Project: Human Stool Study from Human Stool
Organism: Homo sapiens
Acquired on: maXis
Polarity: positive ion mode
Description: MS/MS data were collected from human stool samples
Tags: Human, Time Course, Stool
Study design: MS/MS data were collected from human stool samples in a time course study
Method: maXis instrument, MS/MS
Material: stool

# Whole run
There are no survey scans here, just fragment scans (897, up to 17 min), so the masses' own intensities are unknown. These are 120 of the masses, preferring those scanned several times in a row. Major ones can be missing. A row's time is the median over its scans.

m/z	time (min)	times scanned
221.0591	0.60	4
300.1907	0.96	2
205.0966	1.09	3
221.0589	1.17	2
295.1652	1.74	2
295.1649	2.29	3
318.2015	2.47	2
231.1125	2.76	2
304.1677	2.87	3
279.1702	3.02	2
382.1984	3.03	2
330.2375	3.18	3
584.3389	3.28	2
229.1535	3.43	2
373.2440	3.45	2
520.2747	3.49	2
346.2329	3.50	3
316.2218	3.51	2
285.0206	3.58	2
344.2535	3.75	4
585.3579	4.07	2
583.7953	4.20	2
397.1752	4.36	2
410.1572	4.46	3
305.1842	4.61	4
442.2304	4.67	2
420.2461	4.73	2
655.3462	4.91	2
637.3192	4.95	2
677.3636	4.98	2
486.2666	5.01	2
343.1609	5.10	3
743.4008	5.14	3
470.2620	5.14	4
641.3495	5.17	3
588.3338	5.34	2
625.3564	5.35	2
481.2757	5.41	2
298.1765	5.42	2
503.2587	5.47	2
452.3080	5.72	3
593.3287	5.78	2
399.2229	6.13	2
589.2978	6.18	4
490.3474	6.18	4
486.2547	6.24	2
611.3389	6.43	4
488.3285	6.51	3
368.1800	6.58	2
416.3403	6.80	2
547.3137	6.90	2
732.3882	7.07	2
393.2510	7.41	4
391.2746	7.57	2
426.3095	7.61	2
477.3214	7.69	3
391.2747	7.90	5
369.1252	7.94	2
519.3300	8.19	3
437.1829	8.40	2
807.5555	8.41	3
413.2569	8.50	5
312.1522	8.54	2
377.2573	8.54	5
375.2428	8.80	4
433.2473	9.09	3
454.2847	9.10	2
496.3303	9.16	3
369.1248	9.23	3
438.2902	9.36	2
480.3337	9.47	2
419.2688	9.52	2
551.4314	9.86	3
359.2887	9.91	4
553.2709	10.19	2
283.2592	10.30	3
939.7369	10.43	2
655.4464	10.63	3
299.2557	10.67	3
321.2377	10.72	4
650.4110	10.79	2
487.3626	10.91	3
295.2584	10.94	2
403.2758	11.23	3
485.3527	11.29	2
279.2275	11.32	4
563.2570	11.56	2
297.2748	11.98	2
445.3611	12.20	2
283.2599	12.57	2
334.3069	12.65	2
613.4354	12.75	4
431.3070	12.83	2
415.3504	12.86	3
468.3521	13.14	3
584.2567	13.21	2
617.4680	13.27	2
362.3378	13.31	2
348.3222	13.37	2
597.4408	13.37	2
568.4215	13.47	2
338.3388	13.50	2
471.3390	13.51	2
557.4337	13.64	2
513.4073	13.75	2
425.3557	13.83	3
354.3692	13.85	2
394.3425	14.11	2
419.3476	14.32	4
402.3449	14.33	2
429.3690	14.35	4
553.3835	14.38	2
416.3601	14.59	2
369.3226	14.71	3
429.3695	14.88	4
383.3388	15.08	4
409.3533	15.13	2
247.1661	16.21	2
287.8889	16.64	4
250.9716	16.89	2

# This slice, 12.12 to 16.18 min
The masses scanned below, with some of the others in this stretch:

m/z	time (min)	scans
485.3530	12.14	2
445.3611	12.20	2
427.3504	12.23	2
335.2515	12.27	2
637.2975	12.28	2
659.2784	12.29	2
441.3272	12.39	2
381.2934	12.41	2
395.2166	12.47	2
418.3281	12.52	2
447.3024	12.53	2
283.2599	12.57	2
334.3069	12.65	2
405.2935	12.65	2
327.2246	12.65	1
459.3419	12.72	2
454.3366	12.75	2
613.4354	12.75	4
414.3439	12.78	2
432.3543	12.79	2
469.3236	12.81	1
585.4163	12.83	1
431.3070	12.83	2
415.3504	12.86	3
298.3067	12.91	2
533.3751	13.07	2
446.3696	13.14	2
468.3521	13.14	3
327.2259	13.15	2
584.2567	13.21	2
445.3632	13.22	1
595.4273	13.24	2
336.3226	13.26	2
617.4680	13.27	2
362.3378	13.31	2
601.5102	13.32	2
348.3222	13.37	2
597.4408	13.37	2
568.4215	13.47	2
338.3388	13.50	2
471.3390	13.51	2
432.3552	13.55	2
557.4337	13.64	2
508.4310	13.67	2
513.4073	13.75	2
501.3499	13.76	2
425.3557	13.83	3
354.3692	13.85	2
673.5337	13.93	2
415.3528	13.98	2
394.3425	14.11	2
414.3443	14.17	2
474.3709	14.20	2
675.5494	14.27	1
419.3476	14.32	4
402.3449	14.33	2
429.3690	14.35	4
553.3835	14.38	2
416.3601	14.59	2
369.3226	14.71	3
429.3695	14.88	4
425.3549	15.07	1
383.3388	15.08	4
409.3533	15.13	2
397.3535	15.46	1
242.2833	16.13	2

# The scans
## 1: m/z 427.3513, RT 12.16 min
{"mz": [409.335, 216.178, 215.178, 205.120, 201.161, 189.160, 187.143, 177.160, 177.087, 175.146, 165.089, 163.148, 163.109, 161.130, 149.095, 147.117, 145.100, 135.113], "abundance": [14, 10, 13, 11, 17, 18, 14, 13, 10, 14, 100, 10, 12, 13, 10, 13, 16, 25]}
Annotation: Best ion formula, uncertain: C29H47O2+. This scan alone may not settle the call. Estimated probability 0.86.
Peak formulas, by exact mass:
  145.100 C11H13+
  147.117 C11H15+
  149.095 C10H13O+
  163.148 C12H19+
  165.089 C10H13O2+
  205.120 C13H17O2+
  215.178 C16H23+

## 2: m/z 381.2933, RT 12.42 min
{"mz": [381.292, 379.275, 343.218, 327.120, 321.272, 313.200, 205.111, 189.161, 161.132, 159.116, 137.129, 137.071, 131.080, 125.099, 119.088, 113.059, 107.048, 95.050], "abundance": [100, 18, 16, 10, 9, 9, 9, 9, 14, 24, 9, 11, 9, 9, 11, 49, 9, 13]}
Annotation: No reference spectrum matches. No confident formula. Mass differences fit C2H4O2 to 321.272. Fragments with one fitting formula: 131.080 C5H11N2O2+.

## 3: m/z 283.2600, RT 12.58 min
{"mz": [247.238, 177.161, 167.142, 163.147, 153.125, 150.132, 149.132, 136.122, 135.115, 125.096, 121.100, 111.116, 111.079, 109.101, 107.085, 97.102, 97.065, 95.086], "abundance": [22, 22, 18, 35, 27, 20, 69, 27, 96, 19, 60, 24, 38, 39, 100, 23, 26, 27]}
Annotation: Likely formula C18H34O2 ([M+H]+, ion C18H35O2+). Estimated probability 0.90.
Peak formulas, by exact mass:
  95.086 C7H11+
  97.065 C6H9O+
  97.102 C7H13+
  107.085 C8H11+
  109.101 C8H13+
  111.079 C7H11O+
  111.116 C8H15+
  121.100 C9H13+
  125.096 C8H13O+
  135.115 C10H15+
  149.132 C11H17+
  167.142 C11H19O+

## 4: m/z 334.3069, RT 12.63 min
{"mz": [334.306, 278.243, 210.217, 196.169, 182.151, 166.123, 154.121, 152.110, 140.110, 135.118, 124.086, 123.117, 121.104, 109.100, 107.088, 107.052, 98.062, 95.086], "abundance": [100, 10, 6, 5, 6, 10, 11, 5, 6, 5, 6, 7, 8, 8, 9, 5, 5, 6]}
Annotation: Best ion formula, uncertain: C22H40NO+. This scan alone may not settle the call.

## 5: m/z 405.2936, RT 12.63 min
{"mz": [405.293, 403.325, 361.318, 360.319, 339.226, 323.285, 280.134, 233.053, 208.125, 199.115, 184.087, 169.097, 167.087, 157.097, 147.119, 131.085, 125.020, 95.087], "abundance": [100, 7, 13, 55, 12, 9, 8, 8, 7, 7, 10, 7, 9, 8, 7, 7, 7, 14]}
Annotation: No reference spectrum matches. No confident formula. Fragments with one fitting formula: 95.087 C7H11+.

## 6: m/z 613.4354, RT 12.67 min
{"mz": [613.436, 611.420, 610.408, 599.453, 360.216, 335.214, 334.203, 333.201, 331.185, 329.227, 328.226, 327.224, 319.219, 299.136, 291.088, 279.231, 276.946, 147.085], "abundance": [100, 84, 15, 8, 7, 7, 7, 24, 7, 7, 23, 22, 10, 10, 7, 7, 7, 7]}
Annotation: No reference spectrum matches. Ranked ion formulas (unconfirmed): C31H67O7P2+ 0.08.

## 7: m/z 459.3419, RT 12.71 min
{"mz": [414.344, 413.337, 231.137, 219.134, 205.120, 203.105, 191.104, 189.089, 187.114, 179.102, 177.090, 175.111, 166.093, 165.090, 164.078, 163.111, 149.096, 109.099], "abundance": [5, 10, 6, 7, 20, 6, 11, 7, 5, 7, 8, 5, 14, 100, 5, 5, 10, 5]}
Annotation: The ion is C29H47O4+. Estimated probability 1.00. Likely class: Prenol lipids.
Ranked candidates for C29H46O4 [M+H]+:
  CC(=CCCC(C)CCCC(C)CCCC1(C)CCc2c(C)c(O)c(C)c(C)c2O1)C(=O)O (in silico) 0.14
  Cc1c(C)c2c(c(C=O)c1O)CCC(C)(C(=O)CCC(C)CCCC(C)CCCC(C)C)O2 0.10
  not listed 0.76
Peak formulas, by exact mass:
  109.099 C8H13+
  149.096 C10H13O+
  163.111 C11H15O+
  165.090 C10H13O2+
  175.111 C12H15O+
  177.090 C11H13O2+
  203.105 C13H15O2+
  205.120 C13H17O2+
  231.137 C15H19O2+
  413.337 C28H45O2+

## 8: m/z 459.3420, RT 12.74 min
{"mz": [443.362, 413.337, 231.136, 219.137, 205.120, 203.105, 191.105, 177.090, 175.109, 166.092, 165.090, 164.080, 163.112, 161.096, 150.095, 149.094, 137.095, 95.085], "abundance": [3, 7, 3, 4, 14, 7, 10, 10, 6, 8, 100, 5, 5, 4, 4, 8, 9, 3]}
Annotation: Likely formula C29H46O4 ([M+H]+, ion C29H47O4+). Estimated probability 0.71. Likely class: Prenol lipids.
Ranked candidates for C29H46O4 [M+H]+:
  CC(=CCCC(C)CCCC(C)CCCC1(C)CCc2c(C)c(O)c(C)c(C)c2O1)C(=O)O (in silico) 0.14
  Cc1c(C)c2c(c(C=O)c1O)CCC(C)(C(=O)CCC(C)CCCC(C)CCCC(C)C)O2 0.10
  not listed 0.76
Peak formulas, by exact mass:
  137.095 C9H13O+
  149.094 C10H13O+
  163.112 C11H15O+
  165.090 C10H13O2+
  177.090 C11H13O2+
  191.105 C12H15O2+
  203.105 C13H15O2+
  219.137 C14H19O2+
  413.337 C28H45O2+

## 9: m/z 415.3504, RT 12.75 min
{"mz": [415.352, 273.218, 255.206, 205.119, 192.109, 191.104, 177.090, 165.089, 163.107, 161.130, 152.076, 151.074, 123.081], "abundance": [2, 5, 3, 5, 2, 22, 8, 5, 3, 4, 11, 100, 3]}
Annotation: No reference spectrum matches. Ranked ion formulas (unconfirmed): C23H47N2O4+ 0.32.

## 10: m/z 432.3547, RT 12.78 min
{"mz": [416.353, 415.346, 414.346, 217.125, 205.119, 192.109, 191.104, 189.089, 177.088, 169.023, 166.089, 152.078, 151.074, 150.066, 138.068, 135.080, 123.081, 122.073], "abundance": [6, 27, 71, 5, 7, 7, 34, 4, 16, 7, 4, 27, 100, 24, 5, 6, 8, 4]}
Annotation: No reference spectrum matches. Ranked ion formulas (unconfirmed): C26H46N3O2+ 0.24. Mass differences fit H2O to 414.346. Fragments with one fitting formula: 169.023 C6H5N2O4+.

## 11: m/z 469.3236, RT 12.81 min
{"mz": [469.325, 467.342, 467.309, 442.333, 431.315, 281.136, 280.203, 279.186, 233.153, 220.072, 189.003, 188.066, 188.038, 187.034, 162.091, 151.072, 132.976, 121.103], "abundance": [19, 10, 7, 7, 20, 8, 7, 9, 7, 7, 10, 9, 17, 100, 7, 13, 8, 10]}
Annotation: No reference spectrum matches. No confident formula. Fragments with one fitting formula: 121.103 C9H13+.

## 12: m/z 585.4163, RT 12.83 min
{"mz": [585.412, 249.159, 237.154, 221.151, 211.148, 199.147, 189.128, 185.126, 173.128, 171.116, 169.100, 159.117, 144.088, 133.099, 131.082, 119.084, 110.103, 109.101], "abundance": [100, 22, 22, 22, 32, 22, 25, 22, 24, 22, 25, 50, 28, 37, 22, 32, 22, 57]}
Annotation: Best ion formula, uncertain: C36H57O6+.

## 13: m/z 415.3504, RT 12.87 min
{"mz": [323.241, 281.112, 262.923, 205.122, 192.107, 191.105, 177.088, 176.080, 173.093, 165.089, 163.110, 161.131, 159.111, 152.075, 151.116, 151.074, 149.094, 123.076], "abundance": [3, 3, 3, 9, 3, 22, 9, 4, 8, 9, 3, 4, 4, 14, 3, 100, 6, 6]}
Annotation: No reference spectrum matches. Ranked ion formulas (unconfirmed): C23H47N2O4+ 0.14.

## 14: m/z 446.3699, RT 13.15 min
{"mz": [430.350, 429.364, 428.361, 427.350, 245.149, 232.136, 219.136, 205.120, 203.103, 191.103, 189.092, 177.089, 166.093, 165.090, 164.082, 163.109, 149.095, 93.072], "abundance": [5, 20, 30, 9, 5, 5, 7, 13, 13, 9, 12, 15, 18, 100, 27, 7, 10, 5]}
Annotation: Best ion formula, uncertain: C29H49O3+. Estimated probability 0.88. Likely class: Prenol lipids. The selected precursor is its M+1 isotope peak.

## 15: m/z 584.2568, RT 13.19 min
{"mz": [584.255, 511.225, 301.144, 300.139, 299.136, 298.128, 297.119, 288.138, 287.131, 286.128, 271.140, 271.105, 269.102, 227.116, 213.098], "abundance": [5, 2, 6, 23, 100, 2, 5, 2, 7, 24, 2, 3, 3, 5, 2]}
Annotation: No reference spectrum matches. Ranked ion formulas (unconfirmed): C24H42NO15+ 0.21.

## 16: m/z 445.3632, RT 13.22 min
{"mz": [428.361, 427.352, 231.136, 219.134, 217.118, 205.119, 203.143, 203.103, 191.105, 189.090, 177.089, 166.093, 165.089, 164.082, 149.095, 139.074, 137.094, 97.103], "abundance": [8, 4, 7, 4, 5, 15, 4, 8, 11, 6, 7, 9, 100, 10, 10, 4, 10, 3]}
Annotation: The ion is C29H49O3+. Estimated probability 1.00. Likely class: Prenol lipids.
Peak formulas, by exact mass:
  149.095 C10H13O+
  165.089 C10H13O2+
  189.090 C12H13O2+
  191.105 C12H15O2+
  203.143 C14H19O+
  231.136 C15H19O2+

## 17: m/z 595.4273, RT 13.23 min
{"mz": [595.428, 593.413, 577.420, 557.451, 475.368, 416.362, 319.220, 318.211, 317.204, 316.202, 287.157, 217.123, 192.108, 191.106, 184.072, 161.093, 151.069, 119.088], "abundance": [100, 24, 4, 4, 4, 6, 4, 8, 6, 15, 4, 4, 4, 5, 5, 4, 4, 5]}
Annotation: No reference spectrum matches. No confident formula. Mass differences fit H2O to 577.420.

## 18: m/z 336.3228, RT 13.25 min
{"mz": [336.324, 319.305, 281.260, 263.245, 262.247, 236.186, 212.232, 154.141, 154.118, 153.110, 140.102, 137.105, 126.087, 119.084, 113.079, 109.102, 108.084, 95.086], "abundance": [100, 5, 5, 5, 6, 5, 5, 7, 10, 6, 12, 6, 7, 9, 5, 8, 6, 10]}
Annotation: Best ion formula, uncertain: C22H42NO+. This scan alone may not settle the call.

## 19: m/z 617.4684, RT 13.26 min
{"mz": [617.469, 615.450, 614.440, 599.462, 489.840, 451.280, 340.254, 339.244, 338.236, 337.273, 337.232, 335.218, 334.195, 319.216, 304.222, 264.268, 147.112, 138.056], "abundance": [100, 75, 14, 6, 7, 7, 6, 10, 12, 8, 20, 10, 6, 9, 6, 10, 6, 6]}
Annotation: Best ion formula, uncertain: C36H66NaO6+. This scan alone may not settle the call.

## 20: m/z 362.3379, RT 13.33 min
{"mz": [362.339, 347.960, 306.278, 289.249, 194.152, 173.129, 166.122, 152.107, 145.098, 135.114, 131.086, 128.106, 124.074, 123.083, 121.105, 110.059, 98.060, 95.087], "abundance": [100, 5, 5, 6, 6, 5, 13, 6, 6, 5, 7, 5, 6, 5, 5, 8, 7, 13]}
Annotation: Best ion formula, uncertain: C24H44NO+. This scan alone may not settle the call. Estimated probability 0.78.
Peak formulas, by exact mass:
  95.087 C7H11+
  98.060 C5H8NO+
  110.059 C6H8NO+
  124.074 C7H10NO+
  128.106 C7H14NO+
  131.086 C10H11+
  152.107 C9H14NO+
  166.122 C10H16NO+
  194.152 C12H20NO+
  306.278 C20H36NO+
  362.339 C24H44NO+ (precursor)

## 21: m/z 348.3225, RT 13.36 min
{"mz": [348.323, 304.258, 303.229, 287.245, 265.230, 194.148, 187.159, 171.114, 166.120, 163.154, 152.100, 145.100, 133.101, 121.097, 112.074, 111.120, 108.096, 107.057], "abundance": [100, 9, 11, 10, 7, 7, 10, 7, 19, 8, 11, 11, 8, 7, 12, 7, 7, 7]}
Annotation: Best ion formula, uncertain: C23H42NO+. This scan alone may not settle the call.

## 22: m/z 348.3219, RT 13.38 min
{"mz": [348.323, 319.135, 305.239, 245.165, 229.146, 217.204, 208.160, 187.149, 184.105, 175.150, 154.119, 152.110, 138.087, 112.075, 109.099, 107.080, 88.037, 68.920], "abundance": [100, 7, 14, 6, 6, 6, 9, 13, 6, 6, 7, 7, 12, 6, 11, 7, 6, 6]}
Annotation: Best ion formula, uncertain: C23H42NO+. This scan alone may not settle the call.

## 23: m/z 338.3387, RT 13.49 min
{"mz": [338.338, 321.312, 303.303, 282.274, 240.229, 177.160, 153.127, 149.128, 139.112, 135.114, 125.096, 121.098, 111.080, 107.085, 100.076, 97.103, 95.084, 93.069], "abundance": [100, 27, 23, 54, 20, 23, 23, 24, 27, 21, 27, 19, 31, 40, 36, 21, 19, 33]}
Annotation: Best ion formula, uncertain: C22H44NO+. Estimated probability 0.58.
Peak formulas, by exact mass:
  93.069 C7H9+
  95.084 C7H11+
  97.103 C7H13+
  100.076 C5H10NO+
  107.085 C8H11+
  111.080 C7H11O+
  125.096 C8H13O+
  139.112 C9H15O+
  153.127 C10H17O+
  303.303 C22H39+
  321.312 C22H41O+
  338.338 C22H44NO+ (precursor)

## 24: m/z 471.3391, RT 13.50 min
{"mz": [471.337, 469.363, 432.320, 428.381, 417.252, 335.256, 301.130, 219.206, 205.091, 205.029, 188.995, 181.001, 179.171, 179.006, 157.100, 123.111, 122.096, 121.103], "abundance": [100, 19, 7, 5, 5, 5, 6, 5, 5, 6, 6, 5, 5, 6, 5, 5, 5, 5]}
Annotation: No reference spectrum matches. No confident formula. Fragments with one fitting formula: 121.103 C9H13+.

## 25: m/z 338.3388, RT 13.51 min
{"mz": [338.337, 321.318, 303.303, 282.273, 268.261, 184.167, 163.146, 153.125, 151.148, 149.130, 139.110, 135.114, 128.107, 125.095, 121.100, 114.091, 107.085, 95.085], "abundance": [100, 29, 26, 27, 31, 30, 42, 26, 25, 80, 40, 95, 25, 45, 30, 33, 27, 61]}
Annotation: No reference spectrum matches. No confident formula. Mass differences fit H2O + NH3 to 303.303.

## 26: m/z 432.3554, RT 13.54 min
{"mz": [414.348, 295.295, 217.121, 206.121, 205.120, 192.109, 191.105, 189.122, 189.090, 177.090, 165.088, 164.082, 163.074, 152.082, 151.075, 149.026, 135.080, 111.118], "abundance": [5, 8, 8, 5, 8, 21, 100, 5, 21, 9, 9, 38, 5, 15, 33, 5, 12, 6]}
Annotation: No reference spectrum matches. Ranked ion formulas (unconfirmed): C26H46N3O2+ 0.18. Fragments with one fitting formula: 111.118 C8H15+.

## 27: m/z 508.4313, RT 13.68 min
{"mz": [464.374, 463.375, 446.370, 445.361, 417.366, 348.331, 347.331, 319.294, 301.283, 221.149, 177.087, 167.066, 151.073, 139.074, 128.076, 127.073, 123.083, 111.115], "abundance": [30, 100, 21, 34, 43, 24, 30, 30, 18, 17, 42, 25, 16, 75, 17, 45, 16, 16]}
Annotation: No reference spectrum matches. No confident formula. Mass differences fit C2H7N to 463.375, C3H9NO2 to 417.366. Fragments with one fitting formula: 111.115 C8H15+.

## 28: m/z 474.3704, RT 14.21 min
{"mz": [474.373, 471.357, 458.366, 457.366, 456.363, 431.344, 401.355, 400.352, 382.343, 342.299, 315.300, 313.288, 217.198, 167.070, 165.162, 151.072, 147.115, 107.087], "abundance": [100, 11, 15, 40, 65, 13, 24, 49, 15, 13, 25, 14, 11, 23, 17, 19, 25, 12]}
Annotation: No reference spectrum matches. Ranked ion formulas (unconfirmed): C28H48N3O3+ 0.32. Mass differences fit H2O to 456.363. Fragments with one fitting formula: 107.087 C8H11+.

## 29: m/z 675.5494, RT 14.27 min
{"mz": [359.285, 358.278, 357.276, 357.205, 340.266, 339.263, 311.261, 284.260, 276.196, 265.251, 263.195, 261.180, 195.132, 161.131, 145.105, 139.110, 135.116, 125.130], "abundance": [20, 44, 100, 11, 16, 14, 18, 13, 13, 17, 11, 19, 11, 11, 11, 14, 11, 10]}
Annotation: Likely formula C42H74O6 ([M+H]+, ion C42H75O6+). Estimated probability 0.81. Likely class: Steroids and steroid derivatives. This scan alone may not settle the call.
Ranked candidates for C42H74O6 [M+H]+:
  CCCCCCC(O)CCCCCCCCCCC(=O)OC1CCC2(C)C(CCC3C2CC(O)C2(C)C(C(C)CCC(=O)O)CCC32)C1 (in silico) 0.07
  CCCCCCC(O)CCCCCCCCCCC(=O)OC1CCC2(C)C(C1)CC(O)C1C2CCC2(C)C(C(C)CCC(=O)O)CCC12 (in silico) 0.05
  not listed 0.88
Peak formulas, by exact mass:
  135.116 C10H15+
  139.110 C9H15O+
  161.131 C12H17+
  265.251 C18H33O+
  311.261 C19H35O3+
  357.205 C22H29O4+
  357.276 C24H37O2+

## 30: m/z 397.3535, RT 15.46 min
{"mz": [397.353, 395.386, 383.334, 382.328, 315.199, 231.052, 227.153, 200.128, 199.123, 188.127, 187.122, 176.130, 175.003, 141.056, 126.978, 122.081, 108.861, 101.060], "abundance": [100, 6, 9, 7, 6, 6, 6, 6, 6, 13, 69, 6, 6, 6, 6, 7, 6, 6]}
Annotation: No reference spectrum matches. Ranked ion formulas (unconfirmed): C22H45N4O2+ 0.11. Fragments with one fitting formula: 122.081 C4H12NO3+.

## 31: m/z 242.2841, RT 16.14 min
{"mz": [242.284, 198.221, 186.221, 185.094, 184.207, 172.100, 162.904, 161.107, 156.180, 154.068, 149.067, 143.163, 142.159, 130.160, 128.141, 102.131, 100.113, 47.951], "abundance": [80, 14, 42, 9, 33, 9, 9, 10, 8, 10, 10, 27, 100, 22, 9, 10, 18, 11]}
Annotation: The ion is C16H36N+. Estimated probability 1.00. Likely class: Organonitrogen compounds.
Peak formulas, by exact mass:
  100.113 C6H14N+
  130.160 C8H20N+
  142.159 C9H20N+
  184.207 C12H26N+
  186.221 C12H28N+
  198.221 C13H28N+
  242.284 C16H36N+ (precursor)

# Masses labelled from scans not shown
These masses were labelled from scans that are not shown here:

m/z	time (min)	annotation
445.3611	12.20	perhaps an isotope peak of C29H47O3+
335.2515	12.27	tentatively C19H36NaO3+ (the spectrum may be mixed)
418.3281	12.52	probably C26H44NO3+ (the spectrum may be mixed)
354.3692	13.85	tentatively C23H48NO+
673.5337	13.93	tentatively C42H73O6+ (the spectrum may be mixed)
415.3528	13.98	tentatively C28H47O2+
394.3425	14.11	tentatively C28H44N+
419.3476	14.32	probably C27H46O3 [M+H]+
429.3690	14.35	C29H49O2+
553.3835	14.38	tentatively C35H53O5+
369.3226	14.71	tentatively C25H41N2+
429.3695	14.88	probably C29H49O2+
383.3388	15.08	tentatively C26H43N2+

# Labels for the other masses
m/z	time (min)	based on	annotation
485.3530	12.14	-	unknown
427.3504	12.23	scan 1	tentatively C29H47O2+
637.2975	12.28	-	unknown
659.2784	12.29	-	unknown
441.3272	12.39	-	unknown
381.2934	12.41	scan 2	unknown
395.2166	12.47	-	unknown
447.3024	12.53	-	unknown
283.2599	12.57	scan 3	probably C18H34O2 [M+H]+
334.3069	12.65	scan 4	tentatively C22H40NO+
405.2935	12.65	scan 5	unknown
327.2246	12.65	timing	probably [M+2Na-H]+ of the molecule that gives 283.2599 (C18H34O2)
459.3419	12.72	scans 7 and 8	probably C29H46O4 [M+H]+
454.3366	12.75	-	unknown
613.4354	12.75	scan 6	unknown
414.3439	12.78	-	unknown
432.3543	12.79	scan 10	unknown
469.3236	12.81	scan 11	unknown
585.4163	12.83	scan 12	tentatively C36H57O6+
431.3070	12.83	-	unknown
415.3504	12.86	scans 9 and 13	unknown
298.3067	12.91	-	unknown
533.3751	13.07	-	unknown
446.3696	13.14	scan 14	perhaps an isotope peak of C29H49O3+
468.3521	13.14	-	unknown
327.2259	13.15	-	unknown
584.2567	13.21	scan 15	unknown
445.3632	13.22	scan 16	C29H49O3+
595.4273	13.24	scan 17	unknown
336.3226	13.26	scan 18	tentatively C22H42NO+
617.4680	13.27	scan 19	tentatively C36H66NaO6+
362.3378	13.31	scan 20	tentatively C24H44NO+
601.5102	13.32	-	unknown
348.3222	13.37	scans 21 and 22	tentatively C23H42NO+
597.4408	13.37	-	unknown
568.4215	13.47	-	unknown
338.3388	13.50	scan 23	tentatively C22H44NO+
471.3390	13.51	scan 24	unknown
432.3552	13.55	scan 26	unknown
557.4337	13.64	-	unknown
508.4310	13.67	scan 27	unknown
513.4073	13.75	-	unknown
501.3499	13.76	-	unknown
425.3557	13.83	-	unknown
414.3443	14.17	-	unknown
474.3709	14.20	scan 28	unknown
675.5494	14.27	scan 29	probably C42H74O6 [M+H]+
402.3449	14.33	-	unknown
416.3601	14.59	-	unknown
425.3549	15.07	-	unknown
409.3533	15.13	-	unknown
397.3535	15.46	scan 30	unknown
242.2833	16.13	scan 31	C16H36N+

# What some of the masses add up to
- At 12.57 min, 2 masses probably come from one molecule, C18H34O2: 283.2599 [M+H]+ and 327.2246 [M+2Na-H]+.